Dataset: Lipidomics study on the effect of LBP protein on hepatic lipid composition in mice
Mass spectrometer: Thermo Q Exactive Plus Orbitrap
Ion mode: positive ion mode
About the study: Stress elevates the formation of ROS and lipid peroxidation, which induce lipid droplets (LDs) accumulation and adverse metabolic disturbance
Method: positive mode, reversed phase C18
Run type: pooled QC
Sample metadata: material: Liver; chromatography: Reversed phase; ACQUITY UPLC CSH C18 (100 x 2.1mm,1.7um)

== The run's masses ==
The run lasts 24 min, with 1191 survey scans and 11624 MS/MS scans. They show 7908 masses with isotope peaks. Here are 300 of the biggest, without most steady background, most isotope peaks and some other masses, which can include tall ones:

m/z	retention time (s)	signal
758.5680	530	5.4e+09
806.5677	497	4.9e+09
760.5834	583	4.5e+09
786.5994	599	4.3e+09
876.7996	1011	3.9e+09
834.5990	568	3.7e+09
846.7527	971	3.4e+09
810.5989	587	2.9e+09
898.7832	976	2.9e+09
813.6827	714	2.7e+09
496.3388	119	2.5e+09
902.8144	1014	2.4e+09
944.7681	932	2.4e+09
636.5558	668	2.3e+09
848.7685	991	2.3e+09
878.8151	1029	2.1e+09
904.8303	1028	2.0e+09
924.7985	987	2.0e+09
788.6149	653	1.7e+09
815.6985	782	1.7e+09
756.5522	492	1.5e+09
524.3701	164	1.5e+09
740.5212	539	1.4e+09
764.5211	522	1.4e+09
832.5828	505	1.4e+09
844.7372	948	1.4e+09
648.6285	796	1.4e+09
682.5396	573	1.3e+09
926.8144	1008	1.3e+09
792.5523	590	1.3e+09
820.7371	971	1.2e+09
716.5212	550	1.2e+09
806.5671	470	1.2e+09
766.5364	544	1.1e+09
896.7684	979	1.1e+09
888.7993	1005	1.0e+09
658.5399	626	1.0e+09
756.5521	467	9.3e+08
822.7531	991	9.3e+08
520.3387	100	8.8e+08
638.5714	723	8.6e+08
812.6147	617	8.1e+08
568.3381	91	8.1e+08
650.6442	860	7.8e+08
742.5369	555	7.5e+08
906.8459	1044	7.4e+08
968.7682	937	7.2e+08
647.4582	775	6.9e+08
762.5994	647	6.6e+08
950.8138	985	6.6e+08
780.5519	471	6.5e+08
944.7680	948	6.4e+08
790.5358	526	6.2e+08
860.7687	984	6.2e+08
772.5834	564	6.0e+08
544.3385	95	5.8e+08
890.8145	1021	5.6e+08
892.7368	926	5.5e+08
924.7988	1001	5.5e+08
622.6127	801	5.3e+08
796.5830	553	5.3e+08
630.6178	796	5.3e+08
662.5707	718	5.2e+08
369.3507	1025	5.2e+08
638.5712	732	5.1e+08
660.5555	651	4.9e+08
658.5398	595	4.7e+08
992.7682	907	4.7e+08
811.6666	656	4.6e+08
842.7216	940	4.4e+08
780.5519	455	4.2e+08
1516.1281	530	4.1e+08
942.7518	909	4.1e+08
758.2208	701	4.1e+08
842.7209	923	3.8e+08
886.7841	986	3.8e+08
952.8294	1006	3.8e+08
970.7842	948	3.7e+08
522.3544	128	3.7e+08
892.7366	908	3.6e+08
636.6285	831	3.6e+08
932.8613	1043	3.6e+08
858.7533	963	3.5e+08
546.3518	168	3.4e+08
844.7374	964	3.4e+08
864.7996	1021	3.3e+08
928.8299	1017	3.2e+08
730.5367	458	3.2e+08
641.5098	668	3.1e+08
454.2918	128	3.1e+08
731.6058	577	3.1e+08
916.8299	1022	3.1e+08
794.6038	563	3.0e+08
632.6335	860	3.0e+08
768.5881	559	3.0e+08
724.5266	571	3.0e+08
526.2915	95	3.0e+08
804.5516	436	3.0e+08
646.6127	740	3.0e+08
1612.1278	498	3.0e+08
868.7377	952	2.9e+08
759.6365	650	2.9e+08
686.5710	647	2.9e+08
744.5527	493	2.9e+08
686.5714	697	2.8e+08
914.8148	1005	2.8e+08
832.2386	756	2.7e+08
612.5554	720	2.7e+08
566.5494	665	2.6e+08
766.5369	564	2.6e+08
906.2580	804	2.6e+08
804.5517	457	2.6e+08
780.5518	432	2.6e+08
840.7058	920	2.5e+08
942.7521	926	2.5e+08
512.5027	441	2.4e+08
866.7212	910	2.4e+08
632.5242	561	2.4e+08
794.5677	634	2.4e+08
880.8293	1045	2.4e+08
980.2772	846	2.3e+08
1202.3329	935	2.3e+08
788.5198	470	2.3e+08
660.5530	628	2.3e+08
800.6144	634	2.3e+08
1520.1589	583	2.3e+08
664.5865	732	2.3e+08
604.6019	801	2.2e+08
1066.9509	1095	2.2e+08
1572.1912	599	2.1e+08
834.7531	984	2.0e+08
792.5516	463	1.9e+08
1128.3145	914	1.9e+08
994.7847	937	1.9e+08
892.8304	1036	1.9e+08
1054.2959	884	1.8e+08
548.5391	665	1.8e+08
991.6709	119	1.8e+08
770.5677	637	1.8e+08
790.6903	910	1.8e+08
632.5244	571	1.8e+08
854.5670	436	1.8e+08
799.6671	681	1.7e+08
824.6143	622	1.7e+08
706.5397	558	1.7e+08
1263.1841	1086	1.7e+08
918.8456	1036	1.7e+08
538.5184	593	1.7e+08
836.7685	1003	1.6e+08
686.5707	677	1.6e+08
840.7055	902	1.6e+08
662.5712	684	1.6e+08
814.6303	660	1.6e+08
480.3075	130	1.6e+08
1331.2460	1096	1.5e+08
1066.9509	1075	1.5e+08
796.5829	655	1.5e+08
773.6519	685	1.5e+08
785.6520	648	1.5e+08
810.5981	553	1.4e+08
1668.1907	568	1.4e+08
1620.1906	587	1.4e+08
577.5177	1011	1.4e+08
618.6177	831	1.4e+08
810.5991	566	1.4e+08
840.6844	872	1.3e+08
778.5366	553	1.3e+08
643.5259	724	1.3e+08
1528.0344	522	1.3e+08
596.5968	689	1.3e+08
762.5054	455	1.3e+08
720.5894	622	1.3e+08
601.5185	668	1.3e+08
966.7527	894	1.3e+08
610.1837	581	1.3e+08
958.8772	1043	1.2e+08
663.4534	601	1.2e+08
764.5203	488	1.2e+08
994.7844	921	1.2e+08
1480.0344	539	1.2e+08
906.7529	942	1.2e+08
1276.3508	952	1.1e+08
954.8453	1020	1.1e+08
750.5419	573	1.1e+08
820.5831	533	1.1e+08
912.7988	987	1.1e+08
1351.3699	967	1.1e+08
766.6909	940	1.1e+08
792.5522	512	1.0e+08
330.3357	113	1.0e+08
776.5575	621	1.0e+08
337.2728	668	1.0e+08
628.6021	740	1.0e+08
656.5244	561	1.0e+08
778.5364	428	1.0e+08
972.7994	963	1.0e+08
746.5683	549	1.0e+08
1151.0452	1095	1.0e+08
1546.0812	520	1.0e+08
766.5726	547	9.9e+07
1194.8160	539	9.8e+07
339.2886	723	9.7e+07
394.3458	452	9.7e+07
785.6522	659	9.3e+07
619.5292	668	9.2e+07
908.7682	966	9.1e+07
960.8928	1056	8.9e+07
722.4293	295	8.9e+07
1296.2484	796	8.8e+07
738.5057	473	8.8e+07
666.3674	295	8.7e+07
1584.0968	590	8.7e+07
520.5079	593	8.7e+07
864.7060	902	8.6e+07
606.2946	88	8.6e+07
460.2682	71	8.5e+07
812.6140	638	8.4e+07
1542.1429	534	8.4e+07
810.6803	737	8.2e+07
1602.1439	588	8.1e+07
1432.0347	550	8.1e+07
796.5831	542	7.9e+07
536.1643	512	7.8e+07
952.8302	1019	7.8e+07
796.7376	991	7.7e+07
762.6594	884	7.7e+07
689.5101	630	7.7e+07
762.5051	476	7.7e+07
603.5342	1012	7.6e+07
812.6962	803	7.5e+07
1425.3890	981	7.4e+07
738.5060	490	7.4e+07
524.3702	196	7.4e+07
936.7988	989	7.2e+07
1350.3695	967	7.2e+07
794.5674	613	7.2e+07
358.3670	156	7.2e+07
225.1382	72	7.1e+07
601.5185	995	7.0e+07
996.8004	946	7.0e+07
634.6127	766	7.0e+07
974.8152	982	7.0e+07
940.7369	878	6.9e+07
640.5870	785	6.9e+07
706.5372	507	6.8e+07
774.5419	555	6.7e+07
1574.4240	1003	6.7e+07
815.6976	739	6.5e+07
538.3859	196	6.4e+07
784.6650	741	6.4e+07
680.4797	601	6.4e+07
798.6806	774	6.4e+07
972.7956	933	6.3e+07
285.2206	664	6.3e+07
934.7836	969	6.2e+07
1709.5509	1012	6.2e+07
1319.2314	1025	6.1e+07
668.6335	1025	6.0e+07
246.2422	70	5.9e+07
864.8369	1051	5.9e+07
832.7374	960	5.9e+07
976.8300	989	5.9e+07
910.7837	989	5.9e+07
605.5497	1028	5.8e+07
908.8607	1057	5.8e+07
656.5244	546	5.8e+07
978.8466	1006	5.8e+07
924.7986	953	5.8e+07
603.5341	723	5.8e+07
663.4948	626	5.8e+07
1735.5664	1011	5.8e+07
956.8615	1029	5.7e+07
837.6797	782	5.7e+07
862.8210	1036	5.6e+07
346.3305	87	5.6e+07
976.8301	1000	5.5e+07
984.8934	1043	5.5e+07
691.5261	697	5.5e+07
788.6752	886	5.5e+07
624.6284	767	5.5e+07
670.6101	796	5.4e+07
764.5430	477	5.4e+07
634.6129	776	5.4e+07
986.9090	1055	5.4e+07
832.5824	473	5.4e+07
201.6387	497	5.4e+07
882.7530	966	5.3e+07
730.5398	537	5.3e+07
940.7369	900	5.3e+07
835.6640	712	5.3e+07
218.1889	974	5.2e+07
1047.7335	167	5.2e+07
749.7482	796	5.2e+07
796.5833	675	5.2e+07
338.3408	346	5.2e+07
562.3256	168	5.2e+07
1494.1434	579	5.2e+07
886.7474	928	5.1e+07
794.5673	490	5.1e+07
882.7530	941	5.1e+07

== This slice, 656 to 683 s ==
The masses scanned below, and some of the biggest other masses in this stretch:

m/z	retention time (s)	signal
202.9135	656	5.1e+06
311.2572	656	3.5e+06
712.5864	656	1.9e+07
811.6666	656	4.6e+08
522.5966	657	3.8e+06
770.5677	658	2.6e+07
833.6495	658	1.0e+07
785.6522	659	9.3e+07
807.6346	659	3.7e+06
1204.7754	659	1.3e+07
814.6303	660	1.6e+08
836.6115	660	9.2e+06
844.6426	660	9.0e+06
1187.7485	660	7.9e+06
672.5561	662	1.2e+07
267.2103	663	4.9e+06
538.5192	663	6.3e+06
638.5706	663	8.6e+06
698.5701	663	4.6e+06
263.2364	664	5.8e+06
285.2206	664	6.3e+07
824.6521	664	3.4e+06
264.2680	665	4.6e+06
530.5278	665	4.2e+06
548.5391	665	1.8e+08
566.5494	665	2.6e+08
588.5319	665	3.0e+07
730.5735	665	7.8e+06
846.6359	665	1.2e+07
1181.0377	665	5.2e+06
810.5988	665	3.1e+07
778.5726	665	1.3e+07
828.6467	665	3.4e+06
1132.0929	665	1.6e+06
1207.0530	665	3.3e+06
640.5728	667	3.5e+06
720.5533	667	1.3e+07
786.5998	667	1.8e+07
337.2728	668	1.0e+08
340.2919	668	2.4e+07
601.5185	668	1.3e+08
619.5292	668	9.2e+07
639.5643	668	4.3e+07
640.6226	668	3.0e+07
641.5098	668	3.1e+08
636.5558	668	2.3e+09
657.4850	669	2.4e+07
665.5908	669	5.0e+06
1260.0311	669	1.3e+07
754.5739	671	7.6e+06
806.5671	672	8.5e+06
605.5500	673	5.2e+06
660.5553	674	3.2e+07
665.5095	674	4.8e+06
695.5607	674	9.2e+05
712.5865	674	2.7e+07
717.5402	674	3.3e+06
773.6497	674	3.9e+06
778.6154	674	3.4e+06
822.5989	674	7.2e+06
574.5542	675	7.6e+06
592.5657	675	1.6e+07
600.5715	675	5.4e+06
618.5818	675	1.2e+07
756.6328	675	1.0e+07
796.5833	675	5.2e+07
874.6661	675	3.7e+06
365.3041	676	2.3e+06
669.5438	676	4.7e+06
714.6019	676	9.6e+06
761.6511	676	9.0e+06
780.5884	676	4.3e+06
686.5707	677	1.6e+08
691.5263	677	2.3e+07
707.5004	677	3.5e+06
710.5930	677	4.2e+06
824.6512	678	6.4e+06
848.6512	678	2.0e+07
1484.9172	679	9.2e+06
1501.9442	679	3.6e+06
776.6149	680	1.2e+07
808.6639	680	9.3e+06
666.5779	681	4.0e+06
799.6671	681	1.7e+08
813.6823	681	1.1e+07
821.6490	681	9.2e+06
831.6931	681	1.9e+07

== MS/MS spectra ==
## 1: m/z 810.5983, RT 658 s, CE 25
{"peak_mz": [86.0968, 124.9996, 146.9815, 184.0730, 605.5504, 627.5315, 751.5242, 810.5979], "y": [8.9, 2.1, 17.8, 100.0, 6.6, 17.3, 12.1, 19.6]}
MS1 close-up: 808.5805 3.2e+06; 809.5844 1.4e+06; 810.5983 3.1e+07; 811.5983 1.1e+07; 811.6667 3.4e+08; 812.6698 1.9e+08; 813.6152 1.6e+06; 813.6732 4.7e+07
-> Composition C44H86NNaO8P+; not identified further. Class: Glycerophospholipids.
Fragment ions:
- m/z 810.5979 precursor
- m/z 751.5242 C41H77NaO8P+ (loss of C3H9N)
- m/z 627.5315 C39H72NaO4+
- m/z 146.9815 C2H5NaO4P+
- m/z 86.0968 C5H12N+

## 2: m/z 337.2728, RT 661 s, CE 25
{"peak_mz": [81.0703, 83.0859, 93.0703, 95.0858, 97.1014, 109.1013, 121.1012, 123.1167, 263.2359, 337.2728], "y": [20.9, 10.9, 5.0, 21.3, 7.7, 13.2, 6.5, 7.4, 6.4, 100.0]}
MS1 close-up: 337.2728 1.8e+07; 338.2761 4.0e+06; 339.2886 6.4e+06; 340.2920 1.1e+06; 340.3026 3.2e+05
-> Composition C21H37O3+; not identified further. Possibly formed in the source.
Fragment ions:
- m/z 337.2728 precursor
- m/z 123.1167 C9H15+
- m/z 121.1012 C9H13+
- m/z 109.1013 C8H13+
- m/z 97.1014 C7H13+
- m/z 95.0858 C7H11+
- m/z 93.0703 C7H9+
- m/z 83.0859 C6H11+
- m/z 81.0703 C6H9+

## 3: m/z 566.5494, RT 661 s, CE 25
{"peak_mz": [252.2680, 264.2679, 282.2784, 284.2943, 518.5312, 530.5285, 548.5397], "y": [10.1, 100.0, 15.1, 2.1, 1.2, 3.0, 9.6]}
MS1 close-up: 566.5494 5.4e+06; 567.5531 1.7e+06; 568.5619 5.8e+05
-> The fragments point to ceramide: Cer 18:1;O2/18:0, C36H71NO3, [M+H]+. Double-bond positions are not determined.
Fragment ions:
- m/z 548.5397 C36H70NO2+ (loss of H2O)
- m/z 252.2680 C17H34N+

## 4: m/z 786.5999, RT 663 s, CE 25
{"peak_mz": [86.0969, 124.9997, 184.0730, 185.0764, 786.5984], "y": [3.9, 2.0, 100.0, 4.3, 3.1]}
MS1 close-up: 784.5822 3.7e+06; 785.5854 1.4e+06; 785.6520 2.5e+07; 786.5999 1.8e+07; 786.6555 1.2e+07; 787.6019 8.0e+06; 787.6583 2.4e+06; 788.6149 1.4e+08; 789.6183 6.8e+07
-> Composition C44H85NO8P+; not identified further. Class: Glycerophospholipids.
Fragment ions:
- m/z 786.5984 precursor
- m/z 184.0730 C5H15NO4P+

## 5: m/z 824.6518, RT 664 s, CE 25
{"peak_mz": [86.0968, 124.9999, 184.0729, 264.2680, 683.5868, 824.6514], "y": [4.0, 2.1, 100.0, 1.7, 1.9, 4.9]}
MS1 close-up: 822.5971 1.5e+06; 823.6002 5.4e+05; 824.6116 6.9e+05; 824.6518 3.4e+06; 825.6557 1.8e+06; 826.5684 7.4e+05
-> [M+H]+ of PC O-40:4, C48H90NO7P (rule-based lipid annotation).
Fragment ions:
- m/z 824.6514 precursor
- m/z 184.0729 C5H15NO4P+
- m/z 86.0968 C5H12N+

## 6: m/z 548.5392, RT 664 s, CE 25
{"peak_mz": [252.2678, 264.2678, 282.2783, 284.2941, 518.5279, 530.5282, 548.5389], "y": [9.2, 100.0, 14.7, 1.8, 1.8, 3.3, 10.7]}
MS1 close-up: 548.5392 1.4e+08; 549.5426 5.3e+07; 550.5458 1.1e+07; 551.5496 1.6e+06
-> Appears at about the same time as scan 3, and together they fit one molecule, C36H71NO3, as [M+H]+ there and [M+H-H2O]+ here. So this ion is probably C36H70NO2+.

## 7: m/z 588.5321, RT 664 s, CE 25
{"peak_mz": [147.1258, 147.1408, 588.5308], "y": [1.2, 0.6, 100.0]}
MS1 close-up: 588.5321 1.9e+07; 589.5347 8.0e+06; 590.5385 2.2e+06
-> Appears at about the same time as scan 3, and the two masses fit one molecule, C36H71NO3, as [M+H]+ there and [M+Na]+ here. Tentatively the lipid Cer 36:1;O2 (C36H71NO3, [M+Na]+). Another ion of the same compound would help confirm this.

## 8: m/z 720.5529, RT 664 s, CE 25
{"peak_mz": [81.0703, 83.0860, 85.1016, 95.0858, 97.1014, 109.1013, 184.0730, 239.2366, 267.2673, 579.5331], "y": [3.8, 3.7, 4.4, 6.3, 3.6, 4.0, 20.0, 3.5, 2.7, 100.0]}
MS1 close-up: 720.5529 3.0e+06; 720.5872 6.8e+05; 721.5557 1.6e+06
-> Composition C39H79NO8P+; not identified further.

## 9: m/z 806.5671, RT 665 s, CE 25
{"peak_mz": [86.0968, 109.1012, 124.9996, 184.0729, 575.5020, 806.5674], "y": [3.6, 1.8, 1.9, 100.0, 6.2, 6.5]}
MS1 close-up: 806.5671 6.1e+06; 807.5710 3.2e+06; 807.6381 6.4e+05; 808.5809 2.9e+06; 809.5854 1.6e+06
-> Level 3: PC 38:6 | C46H80NO8P | [M+H]+.
Fragment ions:
- m/z 806.5674 precursor
- m/z 184.0729 C5H15NO4P+

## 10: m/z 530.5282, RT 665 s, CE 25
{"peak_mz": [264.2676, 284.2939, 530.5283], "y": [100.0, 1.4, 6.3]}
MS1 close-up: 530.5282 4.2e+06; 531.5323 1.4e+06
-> Comes out with scan 3, and together they fit one molecule, C36H71NO3, as [M+H]+ there and [M+H-2H2O]+ here. So this ion is probably C36H68NO+.

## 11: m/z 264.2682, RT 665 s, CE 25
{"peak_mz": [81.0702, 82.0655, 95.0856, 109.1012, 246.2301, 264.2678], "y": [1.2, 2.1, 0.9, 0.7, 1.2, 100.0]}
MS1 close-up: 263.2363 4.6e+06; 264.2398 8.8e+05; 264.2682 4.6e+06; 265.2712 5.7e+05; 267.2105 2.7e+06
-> Composition C18H34N+; not identified further.
Chance of each structure for C18H33N [M+H]+:
- octadeca-9,12,15-trien-1-amine, CCC=CCC=CCC=CCCCCCCCCN: 0.33
- oleonitrile, CCCCCCCCC=CCCCCCCCC#N: 0.09
- not listed: 0.58
Fragment ions:
- m/z 264.2678 precursor
- m/z 109.1012 C8H13+
- m/z 95.0856 C7H11+
- m/z 82.0655 C5H8N+
- m/z 81.0702 C6H9+

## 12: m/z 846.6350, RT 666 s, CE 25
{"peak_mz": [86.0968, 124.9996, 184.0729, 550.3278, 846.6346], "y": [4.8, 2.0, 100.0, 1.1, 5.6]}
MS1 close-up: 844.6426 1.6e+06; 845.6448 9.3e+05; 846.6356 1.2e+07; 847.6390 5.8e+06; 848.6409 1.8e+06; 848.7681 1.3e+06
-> Appears at about the same time as scan 5, and the two masses fit one molecule, C48H90NO7P, as [M+H]+ there and [M+Na]+ here. So this ion is probably C48H90NNaO7P+.
Fragment ions:
- m/z 846.6346 precursor
- m/z 86.0968 C5H12N+

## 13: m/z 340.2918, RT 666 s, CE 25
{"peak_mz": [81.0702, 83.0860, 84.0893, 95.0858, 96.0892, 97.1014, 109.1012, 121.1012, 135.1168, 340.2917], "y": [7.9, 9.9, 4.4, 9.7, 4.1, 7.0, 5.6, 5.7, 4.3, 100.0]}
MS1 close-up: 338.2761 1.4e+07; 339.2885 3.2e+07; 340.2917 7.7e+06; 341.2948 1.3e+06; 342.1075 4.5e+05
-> Lipid MG 18:1 (C21H40O4, [M+H-H2O]+); chains and positions are not fixed. The selected precursor is its M+1 isotope peak.

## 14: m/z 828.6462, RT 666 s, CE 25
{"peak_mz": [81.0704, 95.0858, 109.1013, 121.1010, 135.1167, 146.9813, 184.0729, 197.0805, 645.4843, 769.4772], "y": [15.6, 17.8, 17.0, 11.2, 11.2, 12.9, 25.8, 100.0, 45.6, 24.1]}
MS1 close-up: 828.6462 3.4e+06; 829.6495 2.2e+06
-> Tentative composition C54H86NO5+. This scan alone may not settle the call.
Fragment ions:
- m/z 197.0805 C10H13O4+
- m/z 135.1167 C10H15+
- m/z 121.1010 C9H13+
- m/z 109.1013 C8H13+
- m/z 95.0858 C7H11+
- m/z 81.0704 C6H9+

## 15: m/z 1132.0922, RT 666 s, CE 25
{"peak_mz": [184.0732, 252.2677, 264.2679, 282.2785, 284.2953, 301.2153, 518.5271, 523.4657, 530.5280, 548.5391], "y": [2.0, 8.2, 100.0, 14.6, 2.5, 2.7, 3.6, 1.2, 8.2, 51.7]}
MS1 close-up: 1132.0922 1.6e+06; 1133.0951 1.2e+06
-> Appears at about the same time as scan 3, and together they fit one molecule, C36H71NO3, as [M+H]+ there and [2M+H]+ here. So this ion is probably C72H143N2O6+.

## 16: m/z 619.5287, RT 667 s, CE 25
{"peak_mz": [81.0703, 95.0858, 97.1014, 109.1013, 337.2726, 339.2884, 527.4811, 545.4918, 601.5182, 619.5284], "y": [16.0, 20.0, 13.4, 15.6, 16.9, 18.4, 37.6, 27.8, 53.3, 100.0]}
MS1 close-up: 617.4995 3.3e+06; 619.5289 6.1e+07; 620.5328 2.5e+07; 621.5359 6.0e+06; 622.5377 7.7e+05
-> Tentative composition C39H71O5+.
Fragment ions:
- m/z 619.5284 precursor
- m/z 601.5182 C39H69O4+ (loss of H2O)
- m/z 545.4918 C36H65O3+ (loss of C3H6O2)
- m/z 527.4811 C36H63O2+ (loss of C3H8O3)
- m/z 109.1013 C8H13+
- m/z 97.1014 C7H13+
- m/z 95.0858 C7H11+
- m/z 81.0703 C6H9+

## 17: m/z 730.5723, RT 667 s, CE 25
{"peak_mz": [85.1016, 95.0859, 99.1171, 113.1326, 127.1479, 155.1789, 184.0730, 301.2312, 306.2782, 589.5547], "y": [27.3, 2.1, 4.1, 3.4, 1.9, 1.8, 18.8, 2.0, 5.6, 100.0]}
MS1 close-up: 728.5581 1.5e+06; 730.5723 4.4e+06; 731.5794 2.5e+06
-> Composition C41H81NO7P+; not identified further. Class: Glycerophospholipids.
Fragment ions:
- m/z 589.5547 C39H73O3+
- m/z 184.0730 C5H15NO4P+
- m/z 99.1171 C7H15+
- m/z 85.1016 C6H13+

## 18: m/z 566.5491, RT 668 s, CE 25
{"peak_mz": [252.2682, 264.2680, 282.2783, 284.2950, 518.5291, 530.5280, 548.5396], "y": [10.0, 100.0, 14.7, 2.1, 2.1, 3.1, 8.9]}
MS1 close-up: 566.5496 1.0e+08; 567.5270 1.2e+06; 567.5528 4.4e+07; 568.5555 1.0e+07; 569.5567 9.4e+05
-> The fragments point to ceramide: Cer 18:1;O2/18:0, C36H71NO3, [M+H]+.
Fragment ions:
- m/z 548.5396 C36H70NO2+ (loss of H2O)
- m/z 264.2680 C18H34N+
- m/z 252.2682 C17H34N+

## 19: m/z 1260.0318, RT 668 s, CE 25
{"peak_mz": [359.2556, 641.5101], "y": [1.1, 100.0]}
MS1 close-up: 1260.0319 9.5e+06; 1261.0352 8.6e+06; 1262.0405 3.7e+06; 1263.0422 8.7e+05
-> Tentative composition C78H140NaO10+. Some main peaks are unassigned, so the spectrum may be mixed.

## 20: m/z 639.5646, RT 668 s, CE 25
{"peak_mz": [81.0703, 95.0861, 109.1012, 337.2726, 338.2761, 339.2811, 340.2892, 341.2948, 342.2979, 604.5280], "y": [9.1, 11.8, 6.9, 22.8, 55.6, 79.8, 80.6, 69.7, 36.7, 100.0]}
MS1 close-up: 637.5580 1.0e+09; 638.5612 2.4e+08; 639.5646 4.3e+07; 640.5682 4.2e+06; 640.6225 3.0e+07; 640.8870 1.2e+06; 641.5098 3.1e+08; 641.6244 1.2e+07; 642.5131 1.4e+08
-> Tentative composition C38H75N2O5+. Another ion of the same compound would help confirm this.
Fragment ions:
- m/z 341.2948 C23H37N2+
- m/z 340.2892 C23H36N2+•
- m/z 339.2811 C23H35N2+
- m/z 109.1012 C8H13+
- m/z 95.0861 C7H11+
- m/z 81.0703 C6H9+

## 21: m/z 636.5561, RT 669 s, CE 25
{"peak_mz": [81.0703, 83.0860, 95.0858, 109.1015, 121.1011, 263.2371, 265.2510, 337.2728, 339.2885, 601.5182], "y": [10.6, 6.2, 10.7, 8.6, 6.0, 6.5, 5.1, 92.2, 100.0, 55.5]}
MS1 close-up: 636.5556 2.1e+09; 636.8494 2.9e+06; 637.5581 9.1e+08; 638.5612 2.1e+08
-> Comes out with scan 16, and the two masses fit one molecule, C39H70O5, as [M+H]+ there and [M+NH4]+ here. [M+NH4]+ of DG 18:1_18:2, C39H70O5 (rule-based lipid annotation). Double-bond positions are not determined.
Fragment ions:
- m/z 601.5182 C39H69O4+ (loss of H2O + NH3)
- m/z 263.2371 C18H31O+
- m/z 121.1011 C9H13+
- m/z 109.1015 C8H13+
- m/z 95.0858 C7H11+
- m/z 83.0860 C6H11+
- m/z 81.0703 C6H9+

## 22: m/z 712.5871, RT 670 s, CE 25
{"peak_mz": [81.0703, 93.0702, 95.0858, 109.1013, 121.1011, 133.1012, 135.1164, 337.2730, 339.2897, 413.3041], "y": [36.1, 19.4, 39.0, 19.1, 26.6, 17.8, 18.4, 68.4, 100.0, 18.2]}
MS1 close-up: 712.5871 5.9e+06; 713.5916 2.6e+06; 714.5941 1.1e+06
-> Level 3: DG 42:7 | C45H74O5 | [M+NH4]+.
Fragment ions:
- m/z 413.3041 C27H41O3+
- m/z 339.2897 C21H39O3+
- m/z 337.2730 C21H37O3+
- m/z 135.1164 C10H15+
- m/z 133.1012 C10H13+
- m/z 121.1011 C9H13+
- m/z 109.1013 C8H13+
- m/z 95.0858 C7H11+
- m/z 93.0702 C7H9+
- m/z 81.0703 C6H9+

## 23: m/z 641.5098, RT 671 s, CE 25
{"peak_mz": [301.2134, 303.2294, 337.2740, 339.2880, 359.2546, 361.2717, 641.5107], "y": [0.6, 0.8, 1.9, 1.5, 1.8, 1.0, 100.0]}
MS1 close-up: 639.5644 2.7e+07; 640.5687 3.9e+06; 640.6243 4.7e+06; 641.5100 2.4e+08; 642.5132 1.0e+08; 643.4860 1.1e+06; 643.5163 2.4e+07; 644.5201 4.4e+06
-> Appears at about the same time as scan 21, and the two masses fit one molecule, C39H70O5, as [M+NH4]+ there and [M+Na]+ here. So this ion is probably C39H70NaO5+.
Fragment ions:
- m/z 641.5107 precursor
- m/z 361.2717 C21H38NaO3+
- m/z 339.2880 C19H40NaO3+
- m/z 337.2740 C21H37O3+
- m/z 303.2294 C18H32NaO2+
- m/z 301.2134 C18H30NaO2+

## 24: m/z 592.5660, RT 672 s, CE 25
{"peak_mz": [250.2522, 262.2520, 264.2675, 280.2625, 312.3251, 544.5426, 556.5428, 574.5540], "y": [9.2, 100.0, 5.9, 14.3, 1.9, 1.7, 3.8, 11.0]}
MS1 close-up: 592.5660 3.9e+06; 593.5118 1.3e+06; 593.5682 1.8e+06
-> Composition C38H74NO3+; not identified further. This scan alone may not settle the call.

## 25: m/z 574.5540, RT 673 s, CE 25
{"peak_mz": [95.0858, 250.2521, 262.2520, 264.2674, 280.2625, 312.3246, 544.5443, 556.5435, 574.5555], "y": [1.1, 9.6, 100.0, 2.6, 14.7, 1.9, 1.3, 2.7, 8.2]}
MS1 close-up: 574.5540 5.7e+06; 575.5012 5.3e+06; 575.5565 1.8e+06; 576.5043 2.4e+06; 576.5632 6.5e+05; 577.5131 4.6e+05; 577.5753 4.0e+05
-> Tentative composition C38H72NO2+. Another ion of the same compound would help confirm this.

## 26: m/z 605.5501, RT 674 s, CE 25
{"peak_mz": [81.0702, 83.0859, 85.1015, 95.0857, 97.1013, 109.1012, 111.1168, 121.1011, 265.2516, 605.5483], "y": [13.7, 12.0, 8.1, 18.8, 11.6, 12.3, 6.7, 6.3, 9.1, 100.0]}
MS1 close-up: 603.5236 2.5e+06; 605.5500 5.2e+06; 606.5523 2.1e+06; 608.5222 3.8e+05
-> Composition C39H73O4+; not identified further. Class: Glycerolipids.
Fragment ions:
- m/z 605.5483 precursor
- m/z 121.1011 C9H13+
- m/z 111.1168 C8H15+
- m/z 109.1012 C8H13+
- m/z 97.1013 C7H13+
- m/z 95.0857 C7H11+
- m/z 85.1015 C6H13+
- m/z 83.0859 C6H11+
- m/z 81.0702 C6H9+

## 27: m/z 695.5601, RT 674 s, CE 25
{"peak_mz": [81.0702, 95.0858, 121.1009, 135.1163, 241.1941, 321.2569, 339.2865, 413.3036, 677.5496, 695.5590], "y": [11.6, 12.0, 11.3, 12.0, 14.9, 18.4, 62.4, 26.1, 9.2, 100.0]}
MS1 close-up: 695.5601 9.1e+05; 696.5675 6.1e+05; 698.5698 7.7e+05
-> Appears at about the same time as scan 22, and the two masses fit one molecule, C45H74O5, as [M+NH4]+ there and [M+H]+ here. The ion is then C45H75O5+.

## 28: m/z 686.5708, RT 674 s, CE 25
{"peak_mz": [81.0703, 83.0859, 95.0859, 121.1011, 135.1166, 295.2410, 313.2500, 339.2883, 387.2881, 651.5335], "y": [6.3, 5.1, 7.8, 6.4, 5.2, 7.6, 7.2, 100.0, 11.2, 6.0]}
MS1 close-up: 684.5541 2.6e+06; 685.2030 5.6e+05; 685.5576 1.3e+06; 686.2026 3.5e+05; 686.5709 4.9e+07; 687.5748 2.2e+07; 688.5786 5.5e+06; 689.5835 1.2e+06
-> Level 3: DG 18:1_22:5 | C43H72O5 | [M+NH4]+. Double-bond positions are not determined.
Fragment ions:
- m/z 651.5335 C43H71O4+ (loss of H2O + NH3)
- m/z 135.1166 C10H15+
- m/z 121.1011 C9H13+
- m/z 95.0859 C7H11+
- m/z 83.0859 C6H11+
- m/z 81.0703 C6H9+

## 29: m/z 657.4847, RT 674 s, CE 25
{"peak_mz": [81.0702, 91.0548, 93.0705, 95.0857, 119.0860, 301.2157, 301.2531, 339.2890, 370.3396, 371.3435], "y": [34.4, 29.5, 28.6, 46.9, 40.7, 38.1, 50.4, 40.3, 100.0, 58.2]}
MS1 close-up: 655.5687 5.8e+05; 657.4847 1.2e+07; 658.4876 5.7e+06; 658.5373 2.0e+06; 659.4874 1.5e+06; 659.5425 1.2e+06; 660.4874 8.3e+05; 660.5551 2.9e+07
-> Appears at about the same time as scan 21, and the two masses fit one molecule, C39H70O5, as [M+NH4]+ there and [M+K]+ here. So this ion is probably C39H70KO5+.
Fragment ions:
- m/z 339.2890 C21H39O3+
- m/z 301.2531 C21H33O+
- m/z 301.2157 C20H29O2+
- m/z 119.0860 C9H11+
- m/z 95.0857 C7H11+
- m/z 93.0705 C7H9+
- m/z 91.0548 C7H7+
- m/z 81.0702 C6H9+

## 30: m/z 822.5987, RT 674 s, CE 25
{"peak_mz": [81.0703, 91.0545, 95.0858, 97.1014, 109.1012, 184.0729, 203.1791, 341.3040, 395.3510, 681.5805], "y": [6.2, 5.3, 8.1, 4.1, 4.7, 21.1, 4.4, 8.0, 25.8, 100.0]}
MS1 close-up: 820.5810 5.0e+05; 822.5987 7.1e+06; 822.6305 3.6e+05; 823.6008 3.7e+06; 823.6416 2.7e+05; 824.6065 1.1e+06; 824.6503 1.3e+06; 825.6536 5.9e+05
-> Composition C47H85NO8P+; not identified further.

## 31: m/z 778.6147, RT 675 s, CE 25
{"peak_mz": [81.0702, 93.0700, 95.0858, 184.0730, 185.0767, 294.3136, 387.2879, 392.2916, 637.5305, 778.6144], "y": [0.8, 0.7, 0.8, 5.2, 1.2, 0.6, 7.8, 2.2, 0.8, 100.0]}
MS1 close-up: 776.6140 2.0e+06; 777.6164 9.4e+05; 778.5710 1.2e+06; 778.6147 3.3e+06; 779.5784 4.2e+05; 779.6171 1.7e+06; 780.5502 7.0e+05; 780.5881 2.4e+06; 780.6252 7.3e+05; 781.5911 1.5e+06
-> Low-mass fragments fit 95.0858 C7H11+, 93.0700 C7H9+, 81.0702 C6H9+. Formula: undetermined. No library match.

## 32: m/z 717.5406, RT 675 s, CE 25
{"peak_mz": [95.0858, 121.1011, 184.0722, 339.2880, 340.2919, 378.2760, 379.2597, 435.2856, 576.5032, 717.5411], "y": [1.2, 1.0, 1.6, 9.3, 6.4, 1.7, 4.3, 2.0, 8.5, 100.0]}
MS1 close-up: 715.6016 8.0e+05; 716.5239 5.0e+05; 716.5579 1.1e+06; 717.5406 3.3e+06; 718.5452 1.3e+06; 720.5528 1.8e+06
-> Elutes with scan 22, and together they fit one molecule, C45H74O5, as [M+NH4]+ there and [M+Na]+ here. So this ion is probably C45H74NaO5+.

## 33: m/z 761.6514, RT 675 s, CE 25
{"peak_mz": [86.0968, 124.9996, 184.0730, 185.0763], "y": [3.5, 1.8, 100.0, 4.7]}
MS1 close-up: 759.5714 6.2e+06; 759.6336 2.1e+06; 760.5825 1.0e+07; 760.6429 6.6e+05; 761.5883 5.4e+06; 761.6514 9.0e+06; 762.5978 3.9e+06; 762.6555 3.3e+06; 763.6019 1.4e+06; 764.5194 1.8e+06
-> C43H90N2O6P+; most likely C43H89N2O6P as [M+H]+. No structure assigned.
Fragment ions:
- m/z 184.0730 C5H15NO4P+

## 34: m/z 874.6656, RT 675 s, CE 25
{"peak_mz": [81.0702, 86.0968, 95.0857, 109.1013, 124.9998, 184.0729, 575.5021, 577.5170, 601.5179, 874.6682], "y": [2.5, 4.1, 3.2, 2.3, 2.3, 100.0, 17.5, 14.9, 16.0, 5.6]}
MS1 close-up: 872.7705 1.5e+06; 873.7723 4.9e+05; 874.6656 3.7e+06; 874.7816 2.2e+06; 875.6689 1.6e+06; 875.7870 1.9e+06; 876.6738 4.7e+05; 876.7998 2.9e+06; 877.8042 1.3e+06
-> [M+H]+ of PC O-44:7, C52H92NO7P (rule-based lipid annotation).
Fragment ions:
- m/z 874.6682 precursor
- m/z 601.5179 C39H69O4+
- m/z 575.5021 C37H67O4+
- m/z 184.0729 C5H15NO4P+
- m/z 86.0968 C5H12N+

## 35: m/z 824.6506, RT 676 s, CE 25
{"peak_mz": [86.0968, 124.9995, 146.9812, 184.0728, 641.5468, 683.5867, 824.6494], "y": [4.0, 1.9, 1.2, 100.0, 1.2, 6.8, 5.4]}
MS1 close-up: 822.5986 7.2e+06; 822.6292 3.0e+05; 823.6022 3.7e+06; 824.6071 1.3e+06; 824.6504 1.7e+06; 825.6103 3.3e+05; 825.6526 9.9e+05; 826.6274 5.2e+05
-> Level 3: PC O-40:4 | C48H90NO7P | [M+H]+.
Fragment ions:
- m/z 824.6494 precursor
- m/z 184.0728 C5H15NO4P+
- m/z 86.0968 C5H12N+

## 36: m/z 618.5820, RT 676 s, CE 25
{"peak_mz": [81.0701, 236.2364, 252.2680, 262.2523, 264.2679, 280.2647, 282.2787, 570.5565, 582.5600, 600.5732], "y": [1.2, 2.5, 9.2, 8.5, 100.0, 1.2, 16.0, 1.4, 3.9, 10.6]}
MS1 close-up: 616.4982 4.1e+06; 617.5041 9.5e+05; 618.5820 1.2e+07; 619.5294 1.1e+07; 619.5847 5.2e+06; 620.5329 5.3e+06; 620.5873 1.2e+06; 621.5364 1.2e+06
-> Fragments are those of a ceramide. Mass fits Cer 18:1;O2/22:2, C40H75NO3, as [M+H]+.
Fragment ions:
- m/z 600.5732 C40H74NO2+ (loss of H2O)
- m/z 282.2787 C18H36NO+
- m/z 252.2680 C17H34N+

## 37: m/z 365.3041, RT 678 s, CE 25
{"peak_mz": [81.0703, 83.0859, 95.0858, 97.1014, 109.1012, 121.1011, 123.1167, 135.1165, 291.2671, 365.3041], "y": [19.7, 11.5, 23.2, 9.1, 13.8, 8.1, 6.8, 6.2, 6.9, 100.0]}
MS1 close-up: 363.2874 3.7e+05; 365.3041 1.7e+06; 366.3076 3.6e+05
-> Composition C23H41O3+; not identified further. Possibly formed in the source.
Fragment ions:
- m/z 365.3041 precursor
- m/z 135.1165 C10H15+
- m/z 123.1167 C9H15+
- m/z 121.1011 C9H13+
- m/z 109.1012 C8H13+
- m/z 97.1014 C7H13+
- m/z 95.0858 C7H11+
- m/z 83.0859 C6H11+
- m/z 81.0703 C6H9+

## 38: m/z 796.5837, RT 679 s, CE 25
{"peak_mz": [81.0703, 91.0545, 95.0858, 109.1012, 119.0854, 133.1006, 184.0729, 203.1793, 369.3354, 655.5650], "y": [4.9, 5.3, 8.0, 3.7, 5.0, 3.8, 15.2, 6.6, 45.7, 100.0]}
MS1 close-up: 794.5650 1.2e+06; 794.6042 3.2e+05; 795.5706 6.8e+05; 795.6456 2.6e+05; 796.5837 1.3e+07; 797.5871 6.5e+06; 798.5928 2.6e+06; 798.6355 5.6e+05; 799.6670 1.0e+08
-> Composition C45H83NO8P+; not identified further. Class: Glycerophospholipids.
Fragment ions:
- m/z 655.5650 C43H75O4+
- m/z 203.1793 C15H23+
- m/z 184.0729 C5H15NO4P+
- m/z 119.0854 C9H11+
- m/z 95.0858 C7H11+
- m/z 91.0545 C7H7+
- m/z 81.0703 C6H9+

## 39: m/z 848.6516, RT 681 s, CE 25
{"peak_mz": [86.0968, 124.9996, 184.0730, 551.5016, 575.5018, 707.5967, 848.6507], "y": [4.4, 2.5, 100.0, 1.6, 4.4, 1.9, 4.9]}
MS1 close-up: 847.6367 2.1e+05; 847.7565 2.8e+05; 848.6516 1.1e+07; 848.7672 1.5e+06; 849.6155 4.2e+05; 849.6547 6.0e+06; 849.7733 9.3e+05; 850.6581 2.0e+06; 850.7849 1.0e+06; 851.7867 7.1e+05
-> ether phosphatidylcholine; PC O-42:6; C50H90NO7P; [M+H]+.
Fragment ions:
- m/z 848.6507 precursor
- m/z 184.0730 C5H15NO4P+
- m/z 86.0968 C5H12N+

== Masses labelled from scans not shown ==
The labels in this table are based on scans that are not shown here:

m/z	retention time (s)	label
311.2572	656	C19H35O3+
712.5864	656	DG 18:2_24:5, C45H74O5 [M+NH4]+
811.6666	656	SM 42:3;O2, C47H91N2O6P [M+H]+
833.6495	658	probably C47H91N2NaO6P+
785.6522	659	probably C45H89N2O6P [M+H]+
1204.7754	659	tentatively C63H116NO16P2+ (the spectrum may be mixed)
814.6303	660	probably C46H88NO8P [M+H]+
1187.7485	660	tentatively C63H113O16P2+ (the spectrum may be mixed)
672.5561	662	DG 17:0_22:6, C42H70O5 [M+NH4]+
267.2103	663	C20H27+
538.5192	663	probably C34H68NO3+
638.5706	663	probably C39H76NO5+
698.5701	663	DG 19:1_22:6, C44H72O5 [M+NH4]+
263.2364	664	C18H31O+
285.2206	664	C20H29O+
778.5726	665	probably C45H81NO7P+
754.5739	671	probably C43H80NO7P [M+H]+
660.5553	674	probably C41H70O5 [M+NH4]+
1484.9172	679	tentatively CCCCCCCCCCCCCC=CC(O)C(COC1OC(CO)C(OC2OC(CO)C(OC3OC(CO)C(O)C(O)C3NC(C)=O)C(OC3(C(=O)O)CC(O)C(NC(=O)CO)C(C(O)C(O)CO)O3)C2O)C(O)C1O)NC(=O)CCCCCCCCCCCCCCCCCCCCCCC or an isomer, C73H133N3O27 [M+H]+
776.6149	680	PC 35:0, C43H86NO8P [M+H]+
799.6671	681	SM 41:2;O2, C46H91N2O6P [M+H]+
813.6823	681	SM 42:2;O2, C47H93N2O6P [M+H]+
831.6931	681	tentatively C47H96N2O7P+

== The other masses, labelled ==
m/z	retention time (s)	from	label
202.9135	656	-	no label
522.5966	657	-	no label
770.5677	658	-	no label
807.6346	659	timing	probably [M+Na]+ of the molecule that gives 785.6522 (C45H89N2O6P)
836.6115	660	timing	probably [M+Na]+ of the molecule that gives 814.6303 (C46H88NO8P)
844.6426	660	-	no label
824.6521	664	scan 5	PC O-40:4, C48H90NO7P [M+H]+
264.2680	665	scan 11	C18H34N+
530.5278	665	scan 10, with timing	probably [M+H-2H2O]+ of the molecule that gives 566.5494 (Cer 18:1;O2/18:0)
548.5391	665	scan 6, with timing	probably [M+H-H2O]+ of the molecule that gives 566.5494 (Cer 18:1;O2/18:0)
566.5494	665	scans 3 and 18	Cer 18:1;O2/18:0, C36H71NO3 [M+H]+
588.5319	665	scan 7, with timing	probably [M+Na]+ of the molecule that gives 566.5494 (Cer 18:1;O2/18:0)
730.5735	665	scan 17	C41H81NO7P+
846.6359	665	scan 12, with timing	probably [M+Na]+ of the molecule that gives 824.6521 (PC O-40:4)
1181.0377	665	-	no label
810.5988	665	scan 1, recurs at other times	C44H86NNaO8P+ (perhaps background, or a peak's tail)
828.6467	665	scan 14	tentatively C54H86NO5+
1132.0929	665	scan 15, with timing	probably [2M+H]+ of the molecule that gives 566.5494 (Cer 18:1;O2/18:0)
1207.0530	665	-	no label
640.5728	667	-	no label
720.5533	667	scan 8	probably C39H79NO8P+
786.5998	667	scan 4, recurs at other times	C44H85NO8P+ (perhaps background, or a peak's tail)
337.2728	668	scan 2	C21H37O3+
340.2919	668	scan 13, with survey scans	probably an isotope peak of 339.2885
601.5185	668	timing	probably [M+H-H2O]+ of the molecule that gives 636.5558 (DG 18:1_18:2)
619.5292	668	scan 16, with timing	probably [M+H]+ of the molecule that gives 636.5558 (DG 18:1_18:2)
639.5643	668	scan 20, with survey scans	probably an isotope peak of 636.5558, and not the ion that its scan alone suggests
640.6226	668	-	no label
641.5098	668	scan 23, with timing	probably [M+Na]+ of the molecule that gives 636.5558 (DG 18:1_18:2)
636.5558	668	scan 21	DG 18:1_18:2, C39H70O5 [M+NH4]+
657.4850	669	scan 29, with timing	probably [M+K]+ of the molecule that gives 636.5558 (DG 18:1_18:2)
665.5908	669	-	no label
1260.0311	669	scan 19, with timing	probably [2M+Na]+ of the molecule that gives 636.5558 (DG 18:1_18:2)
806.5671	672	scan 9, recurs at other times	PC 38:6, C46H80NO8P [M+H]+ (perhaps background, or a peak's tail)
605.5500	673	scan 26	C39H73O4+
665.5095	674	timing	probably [M+Na]+ of the molecule that gives 660.5553 (C41H70O5)
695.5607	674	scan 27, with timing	probably [M+H]+ of the molecule that gives 712.5865 (DG 42:7)
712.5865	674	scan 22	DG 42:7, C45H74O5 [M+NH4]+
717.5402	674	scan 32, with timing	probably [M+Na]+ of the molecule that gives 712.5865 (DG 42:7)
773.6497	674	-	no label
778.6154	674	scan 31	no label
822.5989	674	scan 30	probably C47H85NO8P+
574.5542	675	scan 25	tentatively C38H72NO2+
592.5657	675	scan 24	probably C38H74NO3+
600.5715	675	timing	probably [M+H-H2O]+ of the molecule that gives 618.5818 (Cer 18:1;O2/22:2)
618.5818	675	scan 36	Cer 18:1;O2/22:2, C40H75NO3 [M+H]+
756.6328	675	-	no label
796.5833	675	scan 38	C45H83NO8P+
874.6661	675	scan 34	PC O-44:7, C52H92NO7P [M+H]+
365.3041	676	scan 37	C23H41O3+
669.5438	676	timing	probably [M+H]+ of the molecule that gives 686.5707 (DG 18:1_22:5)
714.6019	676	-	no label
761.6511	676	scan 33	probably C43H89N2O6P [M+H]+
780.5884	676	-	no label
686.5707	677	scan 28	DG 18:1_22:5, C43H72O5 [M+NH4]+
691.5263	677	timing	probably [M+Na]+ of the molecule that gives 686.5707 (DG 18:1_22:5)
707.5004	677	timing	probably [M+K]+ of the molecule that gives 686.5707 (DG 18:1_22:5)
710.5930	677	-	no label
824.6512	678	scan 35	PC O-40:4, C48H90NO7P [M+H]+
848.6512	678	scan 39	PC O-42:6, C50H90NO7P [M+H]+
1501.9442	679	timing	probably [M+NH4]+ of the molecule that gives 1484.9172 (C73H133N3O27)
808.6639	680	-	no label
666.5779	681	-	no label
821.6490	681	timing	probably [M+Na]+ of the molecule that gives 799.6671 (SM 41:2;O2)

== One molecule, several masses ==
- At 659 s, 2 masses probably come from one molecule, C45H89N2O6P: 785.6522 [M+H]+ and 807.6346 [M+Na]+.
- At 660 s, 2 masses probably come from one molecule, C46H88NO8P: 814.6303 [M+H]+ and 836.6115 [M+Na]+.
- At 664 s, 2 masses probably come from one molecule, PC O-40:4 (C48H90NO7P): 824.6521 [M+H]+ and 846.6359 [M+Na]+.
- At 665 s, 5 masses probably come from one molecule, Cer 18:1;O2/18:0 (C36H71NO3): 566.5494 [M+H]+, 588.5319 [M+Na]+, 548.5391 [M+H-H2O]+, 530.5278 [M+H-2H2O]+ and 1132.0929 [2M+H]+.
- At 668 s, 6 masses probably come from one molecule, DG 18:1_18:2 (C39H70O5): 636.5558 [M+NH4]+, 619.5292 [M+H]+, 641.5098 [M+Na]+, 657.4850 [M+K]+, 601.5185 [M+H-H2O]+ and 1260.0311 [2M+Na]+.
- At 674 s, 3 masses probably come from one molecule, DG 42:7 (C45H74O5): 712.5865 [M+NH4]+, 695.5607 [M+H]+ and 717.5402 [M+Na]+.
- At 674 s, 2 masses probably come from one molecule, C41H70O5: 660.5553 [M+NH4]+ and 665.5095 [M+Na]+.
- At 675 s, 2 masses probably come from one molecule, Cer 18:1;O2/22:2 (C40H75NO3): 618.5818 [M+H]+ and 600.5715 [M+H-H2O]+.
- At 677 s, 4 masses probably come from one molecule, DG 18:1_22:5 (C43H72O5): 686.5707 [M+NH4]+, 669.5438 [M+H]+, 691.5263 [M+Na]+ and 707.5004 [M+K]+.
- At 679 s, 2 masses probably come from one molecule, tentatively CCCCCCCCCCCCCC=CC(O)C(COC1OC(CO)C(OC2OC(CO)C(OC3OC(CO)C(O)C(O)C3NC(C)=O)C(OC3(C(=O)O)CC(O)C(NC(=O)CO)C(C(O)C(O)CO)O3)C2O)C(O)C1O)NC(=O)CCCCCCCCCCCCCCCCCCCCCCC or an isomer (C73H133N3O27): 1484.9172 [M+H]+ and 1501.9442 [M+NH4]+.
- At 681 s, 2 masses probably come from one molecule, SM 41:2;O2 (C46H91N2O6P): 799.6671 [M+H]+ and 821.6490 [M+Na]+.